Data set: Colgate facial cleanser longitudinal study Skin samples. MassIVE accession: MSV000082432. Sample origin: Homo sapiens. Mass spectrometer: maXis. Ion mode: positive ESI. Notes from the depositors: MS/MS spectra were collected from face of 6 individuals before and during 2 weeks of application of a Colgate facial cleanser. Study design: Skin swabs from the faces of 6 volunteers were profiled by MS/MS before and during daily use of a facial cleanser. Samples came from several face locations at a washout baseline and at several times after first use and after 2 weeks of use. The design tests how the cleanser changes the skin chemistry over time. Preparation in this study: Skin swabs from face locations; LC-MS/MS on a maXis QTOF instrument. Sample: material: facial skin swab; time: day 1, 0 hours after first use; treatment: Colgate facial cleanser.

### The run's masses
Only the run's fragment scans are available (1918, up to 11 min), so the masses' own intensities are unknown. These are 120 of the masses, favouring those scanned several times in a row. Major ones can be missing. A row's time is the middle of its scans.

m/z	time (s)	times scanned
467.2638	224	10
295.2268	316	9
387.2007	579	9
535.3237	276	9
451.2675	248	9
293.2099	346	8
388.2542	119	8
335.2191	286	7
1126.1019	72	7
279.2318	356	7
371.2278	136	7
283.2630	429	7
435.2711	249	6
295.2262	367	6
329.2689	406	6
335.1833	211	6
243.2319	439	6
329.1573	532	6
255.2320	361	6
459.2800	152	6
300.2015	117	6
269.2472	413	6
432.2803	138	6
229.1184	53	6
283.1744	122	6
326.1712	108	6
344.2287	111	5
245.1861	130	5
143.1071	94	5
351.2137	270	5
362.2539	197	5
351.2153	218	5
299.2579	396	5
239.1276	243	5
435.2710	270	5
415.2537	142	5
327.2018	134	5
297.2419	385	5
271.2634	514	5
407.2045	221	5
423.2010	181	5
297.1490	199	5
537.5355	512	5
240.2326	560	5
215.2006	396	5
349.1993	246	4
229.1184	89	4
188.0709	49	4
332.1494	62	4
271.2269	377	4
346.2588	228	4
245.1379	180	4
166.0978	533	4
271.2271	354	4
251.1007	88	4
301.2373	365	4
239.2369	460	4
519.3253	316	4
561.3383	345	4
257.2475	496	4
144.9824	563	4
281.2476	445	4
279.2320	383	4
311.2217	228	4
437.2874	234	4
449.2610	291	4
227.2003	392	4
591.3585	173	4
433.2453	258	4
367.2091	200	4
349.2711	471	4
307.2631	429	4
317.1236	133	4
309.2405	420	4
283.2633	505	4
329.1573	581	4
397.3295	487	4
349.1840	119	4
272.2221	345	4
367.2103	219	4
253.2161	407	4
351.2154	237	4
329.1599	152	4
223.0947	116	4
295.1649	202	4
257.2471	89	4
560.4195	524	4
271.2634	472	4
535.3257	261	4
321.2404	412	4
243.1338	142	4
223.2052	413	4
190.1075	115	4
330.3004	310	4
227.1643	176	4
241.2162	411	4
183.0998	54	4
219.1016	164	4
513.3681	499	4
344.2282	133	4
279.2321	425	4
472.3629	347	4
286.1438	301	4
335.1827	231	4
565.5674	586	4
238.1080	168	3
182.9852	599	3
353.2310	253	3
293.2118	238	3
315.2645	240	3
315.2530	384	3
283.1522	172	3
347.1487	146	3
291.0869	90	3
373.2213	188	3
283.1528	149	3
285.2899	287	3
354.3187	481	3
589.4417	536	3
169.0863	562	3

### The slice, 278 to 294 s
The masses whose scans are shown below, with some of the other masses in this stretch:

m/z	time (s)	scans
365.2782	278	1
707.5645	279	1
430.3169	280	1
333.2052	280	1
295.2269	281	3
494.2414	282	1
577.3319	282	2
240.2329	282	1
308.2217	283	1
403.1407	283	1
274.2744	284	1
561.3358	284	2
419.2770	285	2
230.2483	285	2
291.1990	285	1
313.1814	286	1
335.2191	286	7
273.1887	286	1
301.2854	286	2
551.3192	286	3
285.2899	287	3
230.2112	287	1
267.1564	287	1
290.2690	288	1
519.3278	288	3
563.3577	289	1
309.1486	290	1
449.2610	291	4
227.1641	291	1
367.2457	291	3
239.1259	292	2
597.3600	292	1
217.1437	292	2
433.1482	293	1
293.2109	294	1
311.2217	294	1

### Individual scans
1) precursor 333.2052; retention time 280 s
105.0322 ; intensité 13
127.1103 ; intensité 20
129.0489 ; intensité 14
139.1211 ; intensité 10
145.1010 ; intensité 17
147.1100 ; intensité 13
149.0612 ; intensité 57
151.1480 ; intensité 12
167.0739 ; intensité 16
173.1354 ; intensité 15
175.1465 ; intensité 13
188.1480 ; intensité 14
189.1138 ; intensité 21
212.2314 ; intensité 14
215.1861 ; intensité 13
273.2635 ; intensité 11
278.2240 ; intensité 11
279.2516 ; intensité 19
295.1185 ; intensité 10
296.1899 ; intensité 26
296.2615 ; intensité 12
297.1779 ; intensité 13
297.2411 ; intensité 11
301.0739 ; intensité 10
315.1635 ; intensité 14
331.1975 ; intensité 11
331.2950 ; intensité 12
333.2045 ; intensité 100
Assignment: Peaks explained: 175.1465 C13H19+, 145.1010 C11H13+, 127.1103 C8H15O+. Tentative composition C20H29O4+. Some main peaks are unassigned, so the spectrum may be mixed.

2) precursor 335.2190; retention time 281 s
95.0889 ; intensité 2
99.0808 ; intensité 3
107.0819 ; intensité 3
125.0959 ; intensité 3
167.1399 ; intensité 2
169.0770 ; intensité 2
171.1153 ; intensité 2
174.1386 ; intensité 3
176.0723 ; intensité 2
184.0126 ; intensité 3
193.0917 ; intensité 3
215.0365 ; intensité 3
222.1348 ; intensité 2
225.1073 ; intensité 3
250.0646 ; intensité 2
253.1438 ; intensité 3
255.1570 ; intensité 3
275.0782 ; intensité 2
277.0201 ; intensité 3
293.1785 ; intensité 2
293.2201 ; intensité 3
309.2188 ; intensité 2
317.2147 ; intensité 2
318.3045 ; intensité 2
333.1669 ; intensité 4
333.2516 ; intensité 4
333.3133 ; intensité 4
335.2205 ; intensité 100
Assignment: Tentative composition C18H32NaO4+. A better scan would help confirm this.

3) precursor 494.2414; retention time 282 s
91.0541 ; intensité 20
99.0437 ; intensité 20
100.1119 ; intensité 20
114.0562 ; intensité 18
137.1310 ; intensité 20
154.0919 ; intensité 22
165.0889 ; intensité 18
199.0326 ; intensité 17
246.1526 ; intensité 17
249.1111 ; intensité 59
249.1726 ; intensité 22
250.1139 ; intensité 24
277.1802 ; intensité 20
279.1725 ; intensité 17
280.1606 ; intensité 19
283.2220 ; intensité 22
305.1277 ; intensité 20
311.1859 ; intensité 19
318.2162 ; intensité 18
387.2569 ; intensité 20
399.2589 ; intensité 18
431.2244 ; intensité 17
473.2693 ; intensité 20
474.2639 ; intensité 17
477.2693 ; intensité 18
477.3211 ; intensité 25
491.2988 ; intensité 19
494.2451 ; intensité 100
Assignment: Fragments with one fitting formula: 100.1119 C6H14N+, 91.0541 C7H7+. Often a marker: 91.0541 (benzyl or tropylium); isomers are possible. No confident formula. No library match.

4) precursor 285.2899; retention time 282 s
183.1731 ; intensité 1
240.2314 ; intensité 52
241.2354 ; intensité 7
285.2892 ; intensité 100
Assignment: Precursor loses C2H7N to 240.2314. [M+H]+ of C17H36N2O; probably N-[3-(Dimethylamino)propyl]dodecanamide, CCCCCCCCCCCC(=O)NCCCN(C)C or a near isomer. (p = 0.90) Likely class: Fatty Acyls.

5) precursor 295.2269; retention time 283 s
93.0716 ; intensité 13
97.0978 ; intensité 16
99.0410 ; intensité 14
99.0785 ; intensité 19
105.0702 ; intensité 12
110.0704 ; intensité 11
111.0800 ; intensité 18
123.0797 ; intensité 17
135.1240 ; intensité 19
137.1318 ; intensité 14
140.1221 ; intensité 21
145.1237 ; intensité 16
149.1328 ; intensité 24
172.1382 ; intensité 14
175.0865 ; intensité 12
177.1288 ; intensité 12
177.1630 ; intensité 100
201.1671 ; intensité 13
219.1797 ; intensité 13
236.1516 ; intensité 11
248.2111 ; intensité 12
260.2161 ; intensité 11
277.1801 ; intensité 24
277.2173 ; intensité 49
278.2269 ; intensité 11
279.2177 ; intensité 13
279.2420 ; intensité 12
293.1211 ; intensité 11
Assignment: Precursor loses H2O to 277.2173. Assigned ions: 277.2173 C18H29O2+, 177.1630 C13H21+, 149.1328 C11H17+. The ion is C18H31O3+.

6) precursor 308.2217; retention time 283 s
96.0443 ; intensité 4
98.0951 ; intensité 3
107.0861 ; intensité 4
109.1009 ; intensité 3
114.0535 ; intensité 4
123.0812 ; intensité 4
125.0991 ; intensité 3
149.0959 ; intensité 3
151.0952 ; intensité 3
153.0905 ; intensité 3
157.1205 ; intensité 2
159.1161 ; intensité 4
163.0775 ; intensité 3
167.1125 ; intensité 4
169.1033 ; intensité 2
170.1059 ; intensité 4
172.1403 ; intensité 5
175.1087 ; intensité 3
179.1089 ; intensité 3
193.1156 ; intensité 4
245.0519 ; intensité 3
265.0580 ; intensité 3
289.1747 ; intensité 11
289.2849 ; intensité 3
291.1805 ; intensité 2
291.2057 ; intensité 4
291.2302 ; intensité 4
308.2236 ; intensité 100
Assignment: Assigned product ions: 159.1161 C12H15+, 114.0535 C5H8NO2+, 96.0443 C5H6NO+. Tentative composition C18H30NO3+.

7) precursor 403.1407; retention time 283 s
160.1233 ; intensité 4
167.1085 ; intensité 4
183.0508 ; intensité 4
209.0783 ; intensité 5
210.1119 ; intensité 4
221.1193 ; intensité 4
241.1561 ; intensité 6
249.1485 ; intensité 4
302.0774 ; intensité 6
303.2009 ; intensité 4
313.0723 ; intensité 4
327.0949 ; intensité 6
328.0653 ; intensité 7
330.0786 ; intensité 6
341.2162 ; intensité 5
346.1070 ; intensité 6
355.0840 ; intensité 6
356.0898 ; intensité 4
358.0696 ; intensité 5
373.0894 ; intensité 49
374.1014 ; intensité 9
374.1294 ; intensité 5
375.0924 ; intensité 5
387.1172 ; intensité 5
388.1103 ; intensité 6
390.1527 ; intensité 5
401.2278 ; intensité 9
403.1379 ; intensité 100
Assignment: Tentative composition C21H23O8+. (p = 0.69) Likely class: Flavonoids.

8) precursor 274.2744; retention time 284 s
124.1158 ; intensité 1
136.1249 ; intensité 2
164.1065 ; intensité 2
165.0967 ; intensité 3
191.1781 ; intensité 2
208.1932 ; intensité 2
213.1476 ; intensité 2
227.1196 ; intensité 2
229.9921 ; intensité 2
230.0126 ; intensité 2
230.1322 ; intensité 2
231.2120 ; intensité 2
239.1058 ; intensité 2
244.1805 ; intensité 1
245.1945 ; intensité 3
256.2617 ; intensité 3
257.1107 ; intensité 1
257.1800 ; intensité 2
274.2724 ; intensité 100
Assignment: Tentative composition C16H36NO2+. A better scan would help confirm this.

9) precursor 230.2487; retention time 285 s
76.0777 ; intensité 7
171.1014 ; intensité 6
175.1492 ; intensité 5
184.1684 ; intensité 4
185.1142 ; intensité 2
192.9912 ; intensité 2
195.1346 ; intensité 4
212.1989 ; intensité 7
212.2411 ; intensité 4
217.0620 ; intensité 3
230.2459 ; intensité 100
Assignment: Tentative composition C14H32NO+. A better scan would help confirm this.

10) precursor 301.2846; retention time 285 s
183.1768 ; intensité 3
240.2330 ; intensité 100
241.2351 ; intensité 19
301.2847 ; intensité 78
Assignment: [M+H]+ of C17H36N2O2; probably lauramidopropyl dimethylamine oxide, CCCCCCCCCCCC(=O)NCCC[N+](C)(C)[O-] or a near isomer. (p = 0.76) Likely class: Fatty Acyls.

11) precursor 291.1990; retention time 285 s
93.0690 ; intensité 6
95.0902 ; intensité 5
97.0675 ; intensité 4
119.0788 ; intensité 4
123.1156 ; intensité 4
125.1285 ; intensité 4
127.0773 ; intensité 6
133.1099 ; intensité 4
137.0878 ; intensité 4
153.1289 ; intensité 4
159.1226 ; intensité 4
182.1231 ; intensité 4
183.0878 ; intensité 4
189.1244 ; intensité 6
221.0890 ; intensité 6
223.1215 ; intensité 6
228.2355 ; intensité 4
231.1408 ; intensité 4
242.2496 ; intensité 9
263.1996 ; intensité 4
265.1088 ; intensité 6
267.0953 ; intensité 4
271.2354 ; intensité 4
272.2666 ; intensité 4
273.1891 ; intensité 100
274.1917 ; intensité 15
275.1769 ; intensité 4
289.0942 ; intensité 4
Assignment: Precursor loses H2O to 273.1891. Ion C15H31O3S+, likely [M+H]+ of C15H30O3S; structure open. A better scan would help confirm this. (p = 0.80)

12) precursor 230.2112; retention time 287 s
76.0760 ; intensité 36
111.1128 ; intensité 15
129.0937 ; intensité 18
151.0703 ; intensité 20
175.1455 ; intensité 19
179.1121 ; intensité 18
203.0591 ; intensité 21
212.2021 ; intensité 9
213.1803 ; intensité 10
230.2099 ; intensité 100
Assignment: Precursor loses H2O to 212.2021. Assigned ions: 212.2021 C13H26NO+, 76.0760 C3H10NO+. The ion is C13H28NO2+.

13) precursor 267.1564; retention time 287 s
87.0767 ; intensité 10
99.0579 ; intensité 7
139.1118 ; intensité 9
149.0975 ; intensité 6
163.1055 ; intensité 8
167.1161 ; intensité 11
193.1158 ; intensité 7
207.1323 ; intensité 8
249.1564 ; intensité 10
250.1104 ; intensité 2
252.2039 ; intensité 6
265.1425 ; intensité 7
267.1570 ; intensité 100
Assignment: Tentative composition C13H24NaO4+. A better scan would help confirm this.

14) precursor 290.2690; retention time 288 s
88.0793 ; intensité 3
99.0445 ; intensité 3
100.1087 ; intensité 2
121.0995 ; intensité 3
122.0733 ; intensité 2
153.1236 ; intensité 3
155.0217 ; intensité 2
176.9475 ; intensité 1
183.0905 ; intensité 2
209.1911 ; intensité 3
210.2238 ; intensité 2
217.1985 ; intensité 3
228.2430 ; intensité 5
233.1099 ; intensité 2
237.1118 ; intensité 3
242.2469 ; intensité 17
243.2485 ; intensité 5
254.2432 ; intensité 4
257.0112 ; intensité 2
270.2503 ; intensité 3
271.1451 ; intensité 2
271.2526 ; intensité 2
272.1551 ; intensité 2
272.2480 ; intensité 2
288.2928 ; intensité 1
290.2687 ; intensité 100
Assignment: The ion is C16H36NO3+. A better scan would help confirm this.

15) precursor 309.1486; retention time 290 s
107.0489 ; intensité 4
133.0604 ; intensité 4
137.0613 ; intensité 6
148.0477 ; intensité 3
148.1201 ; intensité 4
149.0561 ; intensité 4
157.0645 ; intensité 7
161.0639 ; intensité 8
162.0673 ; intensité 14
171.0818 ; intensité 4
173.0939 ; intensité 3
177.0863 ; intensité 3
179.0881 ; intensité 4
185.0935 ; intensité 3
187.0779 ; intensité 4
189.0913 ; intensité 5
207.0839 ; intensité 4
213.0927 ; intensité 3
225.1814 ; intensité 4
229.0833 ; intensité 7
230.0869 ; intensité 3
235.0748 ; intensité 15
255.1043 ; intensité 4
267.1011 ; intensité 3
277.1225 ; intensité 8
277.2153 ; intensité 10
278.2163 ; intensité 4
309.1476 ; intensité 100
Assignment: Precursor loses CH4O to 277.1225, C3H6 to 267.1011. Fragments: 277.1225 C19H17O2+, 267.1011 C17H15O3+, 235.0748 C16H11O2+, 189.0913 C12H13O2+, 157.0645 C11H9O+, 107.0489 C7H7O+. Tentative composition C20H21O3+.

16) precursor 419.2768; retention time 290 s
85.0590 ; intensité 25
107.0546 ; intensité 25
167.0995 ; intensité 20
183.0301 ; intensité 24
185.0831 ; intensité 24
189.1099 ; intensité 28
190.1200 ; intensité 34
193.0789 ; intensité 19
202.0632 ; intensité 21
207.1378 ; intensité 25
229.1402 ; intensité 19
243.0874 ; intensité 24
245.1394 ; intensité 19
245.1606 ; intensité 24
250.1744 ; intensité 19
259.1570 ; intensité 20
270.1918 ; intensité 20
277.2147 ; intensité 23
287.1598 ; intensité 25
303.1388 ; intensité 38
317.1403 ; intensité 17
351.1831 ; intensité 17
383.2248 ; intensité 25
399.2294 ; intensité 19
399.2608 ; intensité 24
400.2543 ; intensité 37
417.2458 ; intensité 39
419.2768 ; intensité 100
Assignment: Tentative composition C25H39O5+. A better scan would help confirm this. Some main peaks are unassigned, so the spectrum may be mixed.

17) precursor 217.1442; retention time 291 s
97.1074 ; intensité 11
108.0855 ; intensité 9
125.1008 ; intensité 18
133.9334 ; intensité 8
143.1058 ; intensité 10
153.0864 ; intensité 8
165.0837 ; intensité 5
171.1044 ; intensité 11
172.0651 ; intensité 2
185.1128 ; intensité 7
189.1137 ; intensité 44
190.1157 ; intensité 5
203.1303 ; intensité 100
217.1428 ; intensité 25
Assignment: Precursor loses C2H4 to 189.1137. The ion is C11H21O4+. A better scan would help confirm this. Some main peaks are unassigned, so the spectrum may be mixed.

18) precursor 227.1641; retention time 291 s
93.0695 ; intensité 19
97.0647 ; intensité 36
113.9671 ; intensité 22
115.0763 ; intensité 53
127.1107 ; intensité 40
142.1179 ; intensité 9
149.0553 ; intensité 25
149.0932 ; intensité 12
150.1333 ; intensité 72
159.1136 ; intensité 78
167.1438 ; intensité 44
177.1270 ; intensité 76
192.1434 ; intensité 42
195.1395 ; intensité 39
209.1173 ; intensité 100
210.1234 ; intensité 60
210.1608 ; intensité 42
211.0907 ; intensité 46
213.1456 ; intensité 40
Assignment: Precursor loses C2H4O2 to 167.1438. Peaks explained: 177.1270 C12H17O+, 115.0763 C6H11O2+. Tentative composition C13H23O3+.

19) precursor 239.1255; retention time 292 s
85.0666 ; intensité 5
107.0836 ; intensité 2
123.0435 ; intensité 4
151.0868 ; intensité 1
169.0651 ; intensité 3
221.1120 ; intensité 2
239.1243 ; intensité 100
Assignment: Precursor loses C5H8O4 to 107.0836. Tentative composition C11H20NaO4+. A better scan would help confirm this.

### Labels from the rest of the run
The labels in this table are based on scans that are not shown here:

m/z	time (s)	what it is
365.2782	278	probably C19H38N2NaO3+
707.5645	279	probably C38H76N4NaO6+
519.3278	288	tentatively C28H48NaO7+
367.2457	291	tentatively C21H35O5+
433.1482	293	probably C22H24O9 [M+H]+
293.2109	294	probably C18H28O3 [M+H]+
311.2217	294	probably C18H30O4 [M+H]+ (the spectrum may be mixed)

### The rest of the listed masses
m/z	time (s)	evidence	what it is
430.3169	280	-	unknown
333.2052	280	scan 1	tentatively C20H29O4+ (the spectrum may be mixed)
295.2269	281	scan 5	probably C18H31O3+
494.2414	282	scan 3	unknown
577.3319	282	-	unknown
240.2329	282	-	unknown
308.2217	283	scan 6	tentatively C18H30NO3+
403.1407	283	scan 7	tentatively C21H23O8+
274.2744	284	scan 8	tentatively C16H36NO2+
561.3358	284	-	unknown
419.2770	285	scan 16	tentatively C25H39O5+ (the spectrum may be mixed)
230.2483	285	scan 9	tentatively C14H32NO+
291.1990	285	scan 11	probably C15H30O3S [M+H]+
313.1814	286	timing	probably [M+Na]+ of the molecule that gives 291.1990 (C15H30O3S)
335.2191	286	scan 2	tentatively C18H32NaO4+
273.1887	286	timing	probably [M+H-H2O]+ of the molecule that gives 291.1990 (C15H30O3S)
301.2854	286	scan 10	likely lauramidopropyl dimethylamine oxide or an isomer, C17H36N2O2 [M+H]+, usually a lab contaminant
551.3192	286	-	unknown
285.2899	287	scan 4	likely N-[3-(Dimethylamino)propyl]dodecanamide or an isomer, C17H36N2O [M+H]+, usually a lab contaminant
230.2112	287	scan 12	probably C13H28NO2+
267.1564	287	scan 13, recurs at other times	tentatively C13H24NaO4+ (perhaps background, or a peak's tail)
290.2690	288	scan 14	probably C16H36NO3+
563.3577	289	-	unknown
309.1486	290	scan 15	tentatively C20H21O3+
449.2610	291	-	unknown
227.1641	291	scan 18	tentatively C13H23O3+
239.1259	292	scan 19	tentatively C11H20NaO4+
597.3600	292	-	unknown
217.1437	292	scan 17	probably C11H21O4+ (the spectrum may be mixed)

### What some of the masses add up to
- At 285 s, 3 masses probably come from one molecule, C15H30O3S: 291.1990 [M+H]+, 313.1814 [M+Na]+ and 273.1887 [M+H-H2O]+.